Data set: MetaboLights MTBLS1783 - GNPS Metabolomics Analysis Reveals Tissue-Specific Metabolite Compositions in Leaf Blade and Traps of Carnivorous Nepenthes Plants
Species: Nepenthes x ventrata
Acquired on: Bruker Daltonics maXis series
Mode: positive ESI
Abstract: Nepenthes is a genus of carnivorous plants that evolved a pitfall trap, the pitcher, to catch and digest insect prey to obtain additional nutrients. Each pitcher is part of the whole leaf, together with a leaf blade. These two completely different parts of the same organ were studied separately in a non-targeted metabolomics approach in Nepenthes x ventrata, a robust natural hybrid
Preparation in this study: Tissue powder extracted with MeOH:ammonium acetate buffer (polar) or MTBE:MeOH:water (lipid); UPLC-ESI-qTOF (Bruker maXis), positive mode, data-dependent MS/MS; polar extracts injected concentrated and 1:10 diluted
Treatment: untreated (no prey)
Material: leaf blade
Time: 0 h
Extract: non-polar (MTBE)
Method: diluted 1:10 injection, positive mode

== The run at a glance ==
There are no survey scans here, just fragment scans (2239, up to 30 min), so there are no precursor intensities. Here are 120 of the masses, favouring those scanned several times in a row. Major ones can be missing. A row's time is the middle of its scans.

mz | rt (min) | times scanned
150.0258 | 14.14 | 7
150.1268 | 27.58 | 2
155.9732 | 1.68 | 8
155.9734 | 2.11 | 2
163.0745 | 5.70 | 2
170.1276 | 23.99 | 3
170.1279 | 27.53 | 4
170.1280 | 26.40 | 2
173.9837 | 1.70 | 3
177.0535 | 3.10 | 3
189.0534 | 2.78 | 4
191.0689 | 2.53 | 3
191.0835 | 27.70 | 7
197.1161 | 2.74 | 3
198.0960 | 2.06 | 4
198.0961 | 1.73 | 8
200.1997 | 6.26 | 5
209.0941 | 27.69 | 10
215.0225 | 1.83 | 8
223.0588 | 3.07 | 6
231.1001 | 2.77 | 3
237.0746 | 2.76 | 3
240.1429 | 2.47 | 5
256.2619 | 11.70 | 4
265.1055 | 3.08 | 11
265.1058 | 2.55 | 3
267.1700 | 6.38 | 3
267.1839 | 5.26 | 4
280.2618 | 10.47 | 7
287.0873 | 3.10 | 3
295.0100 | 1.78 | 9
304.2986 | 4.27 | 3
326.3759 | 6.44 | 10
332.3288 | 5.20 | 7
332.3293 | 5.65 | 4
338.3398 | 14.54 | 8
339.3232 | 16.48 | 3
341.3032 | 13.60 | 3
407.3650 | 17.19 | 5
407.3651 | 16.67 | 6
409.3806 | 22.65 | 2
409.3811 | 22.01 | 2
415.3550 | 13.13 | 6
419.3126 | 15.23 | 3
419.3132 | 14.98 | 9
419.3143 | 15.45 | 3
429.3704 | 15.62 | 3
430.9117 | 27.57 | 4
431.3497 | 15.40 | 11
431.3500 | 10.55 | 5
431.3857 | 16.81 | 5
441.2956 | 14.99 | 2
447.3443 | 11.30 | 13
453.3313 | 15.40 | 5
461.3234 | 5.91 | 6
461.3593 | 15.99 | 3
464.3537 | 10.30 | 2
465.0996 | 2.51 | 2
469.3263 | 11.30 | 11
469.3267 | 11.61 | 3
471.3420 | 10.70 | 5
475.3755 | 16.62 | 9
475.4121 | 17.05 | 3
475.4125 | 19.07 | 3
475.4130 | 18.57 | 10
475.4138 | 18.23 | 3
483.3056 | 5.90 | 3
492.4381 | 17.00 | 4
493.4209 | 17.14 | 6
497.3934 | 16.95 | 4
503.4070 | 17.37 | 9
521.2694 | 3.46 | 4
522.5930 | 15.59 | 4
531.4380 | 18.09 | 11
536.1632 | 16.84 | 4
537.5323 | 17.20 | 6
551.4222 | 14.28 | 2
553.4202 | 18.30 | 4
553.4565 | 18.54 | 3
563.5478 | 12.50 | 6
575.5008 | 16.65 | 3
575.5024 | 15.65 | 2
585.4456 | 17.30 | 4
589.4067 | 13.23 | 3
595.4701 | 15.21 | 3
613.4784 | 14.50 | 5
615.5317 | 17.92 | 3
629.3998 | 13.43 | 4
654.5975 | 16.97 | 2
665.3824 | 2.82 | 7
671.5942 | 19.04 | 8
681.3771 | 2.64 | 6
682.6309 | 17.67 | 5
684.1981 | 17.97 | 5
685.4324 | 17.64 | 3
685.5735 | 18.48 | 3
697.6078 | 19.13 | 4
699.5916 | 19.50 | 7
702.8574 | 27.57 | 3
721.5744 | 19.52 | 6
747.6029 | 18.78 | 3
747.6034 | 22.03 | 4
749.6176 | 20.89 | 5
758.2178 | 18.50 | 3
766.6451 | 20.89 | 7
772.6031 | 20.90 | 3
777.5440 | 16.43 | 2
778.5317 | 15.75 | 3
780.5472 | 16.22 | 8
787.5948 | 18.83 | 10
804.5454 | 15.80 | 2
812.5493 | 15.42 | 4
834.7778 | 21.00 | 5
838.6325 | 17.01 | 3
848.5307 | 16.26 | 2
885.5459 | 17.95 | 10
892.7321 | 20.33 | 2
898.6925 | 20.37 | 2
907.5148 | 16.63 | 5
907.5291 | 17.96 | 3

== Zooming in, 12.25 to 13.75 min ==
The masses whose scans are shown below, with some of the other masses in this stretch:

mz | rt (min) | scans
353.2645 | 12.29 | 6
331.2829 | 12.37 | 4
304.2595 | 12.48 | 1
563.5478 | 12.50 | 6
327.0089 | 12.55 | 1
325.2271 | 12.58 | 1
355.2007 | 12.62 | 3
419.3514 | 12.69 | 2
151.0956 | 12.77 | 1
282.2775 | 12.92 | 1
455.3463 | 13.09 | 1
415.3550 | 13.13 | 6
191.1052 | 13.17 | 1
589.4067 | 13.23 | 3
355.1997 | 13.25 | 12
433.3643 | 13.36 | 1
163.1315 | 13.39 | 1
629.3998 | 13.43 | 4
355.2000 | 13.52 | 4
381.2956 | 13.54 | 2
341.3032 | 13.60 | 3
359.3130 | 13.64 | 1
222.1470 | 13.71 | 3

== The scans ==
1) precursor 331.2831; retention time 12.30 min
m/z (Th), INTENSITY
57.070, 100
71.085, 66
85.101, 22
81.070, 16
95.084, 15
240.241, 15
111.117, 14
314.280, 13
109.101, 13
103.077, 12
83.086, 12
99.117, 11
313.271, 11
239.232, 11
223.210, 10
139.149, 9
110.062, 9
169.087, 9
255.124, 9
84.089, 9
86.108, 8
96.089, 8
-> Level 3: C19H38O4 | [M+H]+ | MG 16:0 or isomer.
Fragment ions:
m/z 57.070 C4H9+
m/z 71.085 C5H11+
m/z 81.070 C6H9+
m/z 83.086 C6H11+
m/z 85.101 C6H13+
m/z 99.117 C7H15+
m/z 109.101 C8H13+
m/z 111.117 C8H15+

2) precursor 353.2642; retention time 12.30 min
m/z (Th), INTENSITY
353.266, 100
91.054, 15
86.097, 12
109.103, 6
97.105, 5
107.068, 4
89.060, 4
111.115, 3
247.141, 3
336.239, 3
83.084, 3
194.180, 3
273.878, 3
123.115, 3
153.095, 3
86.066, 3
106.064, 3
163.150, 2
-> Comes out with scan 1, and together they fit one molecule, C19H38O4, as [M+H]+ there and [M+Na]+ here. Without that clue: Precursor loses NH3 to 336.239. By mass alone: 91.054 C7H7+, 89.060 C4H9O2+, 86.097 C5H12N+. Possible markers: 91.054 (benzyl or tropylium), 89.060 (polyethylene glycol unit), 86.097 (leucine or isoleucine immonium). No formula scored well. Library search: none.

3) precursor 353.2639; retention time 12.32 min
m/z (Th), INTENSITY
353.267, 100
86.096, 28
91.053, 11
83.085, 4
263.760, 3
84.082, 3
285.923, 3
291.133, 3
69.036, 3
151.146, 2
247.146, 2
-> Elutes with scan 1, and together they fit one molecule, C19H38O4, as [M+H]+ there and [M+Na]+ here. Without that clue: By mass alone: 91.053 C7H7+, 86.096 C5H12N+, 83.085 C6H11+. Possible markers: 91.053 (benzyl or tropylium), 86.096 (leucine or isoleucine immonium). No formula scored well. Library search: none.

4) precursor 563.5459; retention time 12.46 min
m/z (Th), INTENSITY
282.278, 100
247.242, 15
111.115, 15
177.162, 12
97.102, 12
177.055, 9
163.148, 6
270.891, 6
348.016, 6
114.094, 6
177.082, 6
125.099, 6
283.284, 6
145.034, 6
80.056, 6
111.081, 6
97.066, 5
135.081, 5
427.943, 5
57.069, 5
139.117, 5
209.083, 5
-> Best ion formula, uncertain: C36H71N2O2+. A better scan would help confirm this. (p = 0.79).
Fragment ions:
m/z 57.069 C4H9+
m/z 97.102 C7H13+
m/z 111.081 C7H11O+
m/z 135.081 C9H11O+
m/z 163.148 C12H19+
m/z 247.242 C18H31+
m/z 282.278 C18H36NO+

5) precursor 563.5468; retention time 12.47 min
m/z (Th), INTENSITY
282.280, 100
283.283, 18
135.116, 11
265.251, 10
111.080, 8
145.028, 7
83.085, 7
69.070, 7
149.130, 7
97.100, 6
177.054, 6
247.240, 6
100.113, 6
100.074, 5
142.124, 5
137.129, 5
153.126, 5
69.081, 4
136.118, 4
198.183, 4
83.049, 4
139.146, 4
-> Ion formula C36H71N2O2+; adduct and structure open. A better scan would help confirm this.

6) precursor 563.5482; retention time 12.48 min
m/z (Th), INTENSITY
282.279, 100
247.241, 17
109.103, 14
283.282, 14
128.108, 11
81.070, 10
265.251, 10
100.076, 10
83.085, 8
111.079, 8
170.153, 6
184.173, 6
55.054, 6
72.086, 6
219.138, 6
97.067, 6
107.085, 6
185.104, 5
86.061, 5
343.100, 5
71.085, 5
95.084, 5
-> Ion formula C36H71N2O2+; adduct and structure open. (p = 1.00).
Fragment ions:
m/z 55.054 C4H7+
m/z 71.085 C5H11+
m/z 81.070 C6H9+
m/z 83.085 C6H11+
m/z 100.076 C5H10NO+
m/z 107.085 C8H11+
m/z 170.153 C10H20NO+
m/z 219.138 C14H19O2+
m/z 247.241 C18H31+
m/z 265.251 C18H33O+
m/z 282.279 C18H36NO+

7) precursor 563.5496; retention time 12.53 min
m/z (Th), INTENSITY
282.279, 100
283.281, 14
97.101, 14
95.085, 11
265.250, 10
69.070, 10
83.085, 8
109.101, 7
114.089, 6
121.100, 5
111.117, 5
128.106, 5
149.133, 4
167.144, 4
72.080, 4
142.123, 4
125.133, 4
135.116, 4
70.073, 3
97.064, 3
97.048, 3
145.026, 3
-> Ion formula C36H71N2O2+; adduct and structure open. (p = 1.00). Likely class: Fatty Acyls.
Fragment ions:
m/z 69.070 C5H9+
m/z 72.080 C4H10N+
m/z 83.085 C6H11+
m/z 95.085 C7H11+
m/z 97.101 C7H13+
m/z 109.101 C8H13+
m/z 111.117 C8H15+
m/z 121.100 C9H13+
m/z 142.123 C8H16NO+
m/z 282.279 C18H36NO+

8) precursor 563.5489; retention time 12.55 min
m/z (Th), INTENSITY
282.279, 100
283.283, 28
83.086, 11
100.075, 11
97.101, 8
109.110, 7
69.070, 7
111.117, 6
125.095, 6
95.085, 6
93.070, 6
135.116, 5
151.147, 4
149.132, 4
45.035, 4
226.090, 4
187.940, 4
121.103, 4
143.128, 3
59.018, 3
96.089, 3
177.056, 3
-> Ion formula C36H71N2O2+; adduct and structure open. (p = 1.00).
Fragment ions:
m/z 69.070 C5H9+
m/z 83.086 C6H11+
m/z 93.070 C7H9+
m/z 95.085 C7H11+
m/z 97.101 C7H13+
m/z 100.075 C5H10NO+
m/z 111.117 C8H15+
m/z 125.095 C8H13O+
m/z 135.116 C10H15+
m/z 149.132 C11H17+
m/z 151.147 C11H19+
m/z 282.279 C18H36NO+

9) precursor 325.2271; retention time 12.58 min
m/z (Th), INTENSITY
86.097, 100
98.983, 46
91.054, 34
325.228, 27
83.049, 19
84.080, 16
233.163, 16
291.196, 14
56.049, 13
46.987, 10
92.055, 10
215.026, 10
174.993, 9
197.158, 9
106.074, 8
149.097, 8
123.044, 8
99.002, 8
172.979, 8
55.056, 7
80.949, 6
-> Best ion formula, uncertain: C21H29N2O+. A better scan would help confirm this. (p = 0.85).
Fragment ions:
m/z 56.049 C3H6N+
m/z 83.049 C5H7O+
m/z 84.080 C5H10N+
m/z 86.097 C5H12N+
m/z 91.054 C7H7+
m/z 325.228 precursor

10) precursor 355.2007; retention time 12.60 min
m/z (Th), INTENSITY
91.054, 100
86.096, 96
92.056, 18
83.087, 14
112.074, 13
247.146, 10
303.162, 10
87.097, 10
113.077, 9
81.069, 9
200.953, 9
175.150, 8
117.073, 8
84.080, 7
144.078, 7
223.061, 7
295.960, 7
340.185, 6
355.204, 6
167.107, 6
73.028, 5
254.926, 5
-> Best ion formula, uncertain: C21H27N2O3+. A better scan would help confirm this. (p = 0.79).
Fragment ions:
m/z 73.028 C3H5O2+
m/z 81.069 C6H9+
m/z 84.080 C5H10N+
m/z 86.096 C5H12N+
m/z 91.054 C7H7+
m/z 355.204 precursor

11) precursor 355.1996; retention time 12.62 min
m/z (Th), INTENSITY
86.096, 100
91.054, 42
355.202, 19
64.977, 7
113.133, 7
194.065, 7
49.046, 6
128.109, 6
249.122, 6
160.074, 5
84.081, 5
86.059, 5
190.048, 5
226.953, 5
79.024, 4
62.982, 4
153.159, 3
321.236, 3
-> Best ion formula, uncertain: C21H27N2O3+. A better scan would help confirm this. (p = 0.80).
Fragment ions:
m/z 84.081 C5H10N+
m/z 86.059 C4H8NO+
m/z 86.096 C5H12N+
m/z 91.054 C7H7+
m/z 113.133 C8H17+
m/z 249.122 C13H17N2O3+
m/z 355.202 precursor

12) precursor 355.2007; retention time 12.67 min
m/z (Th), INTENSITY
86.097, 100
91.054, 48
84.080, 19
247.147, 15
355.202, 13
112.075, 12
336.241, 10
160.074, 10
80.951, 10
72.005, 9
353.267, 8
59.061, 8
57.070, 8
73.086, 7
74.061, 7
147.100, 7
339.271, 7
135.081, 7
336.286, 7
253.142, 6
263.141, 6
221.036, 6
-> Best ion formula, uncertain: C21H27N2O3+. A better scan would help confirm this. (p = 0.80).
Fragment ions:
m/z 57.070 C4H9+
m/z 59.061 C2H7N2+
m/z 84.080 C5H10N+
m/z 86.097 C5H12N+
m/z 91.054 C7H7+
m/z 112.075 C6H10NO+
m/z 135.081 C9H11O+
m/z 247.147 C19H19+
m/z 355.202 precursor

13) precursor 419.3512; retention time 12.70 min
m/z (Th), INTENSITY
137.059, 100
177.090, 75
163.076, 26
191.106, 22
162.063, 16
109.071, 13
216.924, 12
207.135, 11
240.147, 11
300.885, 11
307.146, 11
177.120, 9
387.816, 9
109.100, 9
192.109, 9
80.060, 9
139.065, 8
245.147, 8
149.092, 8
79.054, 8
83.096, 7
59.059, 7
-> By mass alone: 149.092 C5H13N2O3+, 79.054 C6H7+. Ranked ion formulas (unconfirmed): C27H47O3+ 0.31. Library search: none.

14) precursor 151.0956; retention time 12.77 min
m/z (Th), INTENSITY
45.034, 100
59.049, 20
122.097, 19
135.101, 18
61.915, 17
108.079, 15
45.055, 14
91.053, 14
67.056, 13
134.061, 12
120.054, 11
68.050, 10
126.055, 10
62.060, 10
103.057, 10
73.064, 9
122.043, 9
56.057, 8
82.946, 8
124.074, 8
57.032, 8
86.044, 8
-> Ion formula C6H15O4+; adduct and structure open.

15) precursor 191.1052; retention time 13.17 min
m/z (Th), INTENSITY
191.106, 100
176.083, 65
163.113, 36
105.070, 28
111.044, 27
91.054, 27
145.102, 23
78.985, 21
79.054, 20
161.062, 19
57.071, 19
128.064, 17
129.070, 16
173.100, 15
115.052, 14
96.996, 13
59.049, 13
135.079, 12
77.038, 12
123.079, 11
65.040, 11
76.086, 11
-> Ion formula C12H15O2+; adduct and structure open.

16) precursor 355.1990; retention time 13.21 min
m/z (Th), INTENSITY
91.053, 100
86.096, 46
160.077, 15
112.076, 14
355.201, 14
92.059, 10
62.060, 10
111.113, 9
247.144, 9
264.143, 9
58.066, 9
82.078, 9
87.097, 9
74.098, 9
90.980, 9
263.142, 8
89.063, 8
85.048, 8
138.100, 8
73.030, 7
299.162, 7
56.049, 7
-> Ion formula C21H27N2O3+; adduct and structure open. (p = 0.91).
Fragment ions:
m/z 56.049 C3H6N+
m/z 62.060 C2H8NO+
m/z 86.096 C5H12N+
m/z 91.053 C7H7+
m/z 112.076 C6H10NO+
m/z 247.144 C14H19N2O2+
m/z 263.142 C19H19O+ (loss of C2H8N2O2)
m/z 355.201 precursor

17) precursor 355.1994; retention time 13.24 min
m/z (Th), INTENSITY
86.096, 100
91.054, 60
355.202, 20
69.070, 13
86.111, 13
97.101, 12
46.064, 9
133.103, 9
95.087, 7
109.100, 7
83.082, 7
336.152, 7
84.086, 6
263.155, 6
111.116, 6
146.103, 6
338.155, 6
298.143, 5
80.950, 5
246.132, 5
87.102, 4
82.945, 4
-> Ion formula C21H27N2O3+; adduct and structure open. (p = 0.98).
Fragment ions:
m/z 46.064 C2H8N+
m/z 69.070 C5H9+
m/z 86.096 C5H12N+
m/z 91.054 C7H7+
m/z 97.101 C7H13+
m/z 109.100 C8H13+
m/z 111.116 C8H15+
m/z 263.155 C18H19N2+ (loss of C3H8O3)
m/z 298.143 C18H20NO3+ (loss of C3H7N)
m/z 355.202 precursor

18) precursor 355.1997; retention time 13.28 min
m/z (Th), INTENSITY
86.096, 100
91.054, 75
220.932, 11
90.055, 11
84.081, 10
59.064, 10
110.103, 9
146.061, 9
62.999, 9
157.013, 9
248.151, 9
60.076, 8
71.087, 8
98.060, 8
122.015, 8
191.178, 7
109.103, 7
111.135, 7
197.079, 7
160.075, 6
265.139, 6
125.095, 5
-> Ion formula C21H27N2O3+; adduct and structure open. (p = 0.98).
Fragment ions:
m/z 84.081 C5H10N+
m/z 86.096 C5H12N+
m/z 90.055 C3H8NO2+
m/z 91.054 C7H7+
m/z 98.060 C5H8NO+
m/z 125.095 C8H13O+
m/z 160.075 C10H10NO+
m/z 191.178 C14H23+

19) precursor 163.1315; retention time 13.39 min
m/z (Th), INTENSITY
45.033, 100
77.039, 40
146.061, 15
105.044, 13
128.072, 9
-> By mass alone: 45.033 C2H5O+. Ranked ion formulas (unconfirmed): C8H19O3+ 0.43. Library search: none.

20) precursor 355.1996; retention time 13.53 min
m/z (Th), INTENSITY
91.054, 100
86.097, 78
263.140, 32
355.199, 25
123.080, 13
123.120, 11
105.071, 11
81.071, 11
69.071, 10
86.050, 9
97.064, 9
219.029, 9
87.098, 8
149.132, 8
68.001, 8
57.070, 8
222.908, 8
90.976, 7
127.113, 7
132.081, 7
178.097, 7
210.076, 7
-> Ion formula C21H27N2O3+; adduct and structure open. (p = 0.99).
Fragment ions:
m/z 57.070 C4H9+
m/z 81.071 C6H9+
m/z 86.097 C5H12N+
m/z 91.054 C7H7+
m/z 97.064 C6H9O+
m/z 123.080 C8H11O+
m/z 132.081 C9H10N+
m/z 149.132 C11H17+
m/z 355.199 precursor

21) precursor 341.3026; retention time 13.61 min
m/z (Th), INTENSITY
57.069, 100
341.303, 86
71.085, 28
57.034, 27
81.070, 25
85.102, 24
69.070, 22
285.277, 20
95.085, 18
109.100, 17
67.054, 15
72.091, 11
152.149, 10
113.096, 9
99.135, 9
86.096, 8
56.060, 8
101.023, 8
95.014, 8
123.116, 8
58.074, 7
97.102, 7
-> Ion formula C21H41O3+; adduct and structure open. (p = 1.00).
Fragment ions:
m/z 57.034 C3H5O+
m/z 57.069 C4H9+
m/z 67.054 C5H7+
m/z 69.070 C5H9+
m/z 71.085 C5H11+
m/z 81.070 C6H9+
m/z 85.102 C6H13+
m/z 95.085 C7H11+
m/z 101.023 C4H5O3+
m/z 113.096 C7H13O+
m/z 123.116 C9H15+
m/z 285.277 C18H37O2+ (loss of C3H4O)
m/z 341.303 precursor

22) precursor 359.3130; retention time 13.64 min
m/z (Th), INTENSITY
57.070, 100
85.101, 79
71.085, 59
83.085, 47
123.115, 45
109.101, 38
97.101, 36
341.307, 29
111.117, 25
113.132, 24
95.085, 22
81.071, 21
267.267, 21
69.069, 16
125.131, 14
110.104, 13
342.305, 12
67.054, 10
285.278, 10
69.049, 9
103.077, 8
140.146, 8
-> Tentative: MG 18:0 (C21H42O4, [M+H]+). Branching and the place of the chain on the backbone are not determined.
Fragment ions:
m/z 57.070 C4H9+
m/z 67.054 C5H7+
m/z 69.069 C5H9+
m/z 71.085 C5H11+
m/z 83.085 C6H11+
m/z 85.101 C6H13+
m/z 95.085 C7H11+
m/z 97.101 C7H13+
m/z 109.101 C8H13+
m/z 111.117 C8H15+
m/z 267.267 C18H35O+ (loss of C3H8O3)
m/z 285.278 C18H37O2+ (loss of C3H6O2)

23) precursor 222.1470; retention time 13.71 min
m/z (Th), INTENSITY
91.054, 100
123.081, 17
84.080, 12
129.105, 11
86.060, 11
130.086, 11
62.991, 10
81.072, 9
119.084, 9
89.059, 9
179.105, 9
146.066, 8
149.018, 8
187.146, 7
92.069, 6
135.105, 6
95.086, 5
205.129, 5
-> Ion formula C13H20NO2+; adduct and structure open. (p = 0.98).
Fragment ions:
m/z 84.080 C5H10N+
m/z 86.060 C4H8NO+
m/z 91.054 C7H7+
m/z 95.086 C7H11+
m/z 123.081 C8H11O+ (loss of C5H9NO)
m/z 130.086 C6H12NO2+ (loss of C7H8)
m/z 179.105 C11H15O2+ (loss of C2H5N)

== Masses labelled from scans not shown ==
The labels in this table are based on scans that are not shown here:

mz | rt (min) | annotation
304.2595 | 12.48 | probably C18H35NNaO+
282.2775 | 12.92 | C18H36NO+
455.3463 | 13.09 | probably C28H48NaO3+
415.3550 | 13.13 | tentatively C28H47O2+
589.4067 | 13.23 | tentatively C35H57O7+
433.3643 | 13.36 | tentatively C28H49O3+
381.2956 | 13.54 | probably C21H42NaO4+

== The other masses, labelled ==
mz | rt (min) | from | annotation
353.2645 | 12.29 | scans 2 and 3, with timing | probably [M+Na]+ of the molecule that gives 331.2829 (tentatively MG 16:0 or an isomer)
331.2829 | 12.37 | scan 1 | tentatively MG 16:0 or an isomer, C19H38O4 [M+H]+
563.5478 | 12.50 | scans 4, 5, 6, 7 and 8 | tentatively C36H71N2O2+
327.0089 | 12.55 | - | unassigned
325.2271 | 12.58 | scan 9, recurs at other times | tentatively C21H29N2O+ (perhaps background, or a peak's tail)
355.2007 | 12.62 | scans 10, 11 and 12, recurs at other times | tentatively C21H27N2O3+ (perhaps background, or a peak's tail)
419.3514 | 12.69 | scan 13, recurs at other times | unassigned (perhaps background, or a peak's tail)
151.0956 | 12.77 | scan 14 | probably C6H15O4+
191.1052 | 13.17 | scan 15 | probably C12H15O2+
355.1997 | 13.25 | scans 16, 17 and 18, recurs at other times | C21H27N2O3+ (perhaps background, or a peak's tail)
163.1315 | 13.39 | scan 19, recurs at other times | unassigned (perhaps background, or a peak's tail)
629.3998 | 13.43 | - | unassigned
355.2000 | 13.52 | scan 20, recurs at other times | C21H27N2O3+ (perhaps background, or a peak's tail)
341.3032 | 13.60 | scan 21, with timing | probably [M+H-H2O]+ of the molecule that gives 359.3130 (tentatively MG 18:0 or an isomer)
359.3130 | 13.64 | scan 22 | tentatively MG 18:0 or an isomer, C21H42O4 [M+H]+
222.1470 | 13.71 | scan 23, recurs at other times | C13H20NO2+ (perhaps background, or a peak's tail)

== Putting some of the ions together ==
- At 12.37 min, 2 masses probably come from one molecule, tentatively MG 16:0 or an isomer (C19H38O4): 331.2829 [M+H]+ and 353.2645 [M+Na]+.
- At 13.64 min, 2 masses probably come from one molecule, tentatively MG 18:0 or an isomer (C21H42O4): 359.3130 [M+H]+ and 341.3032 [M+H-H2O]+.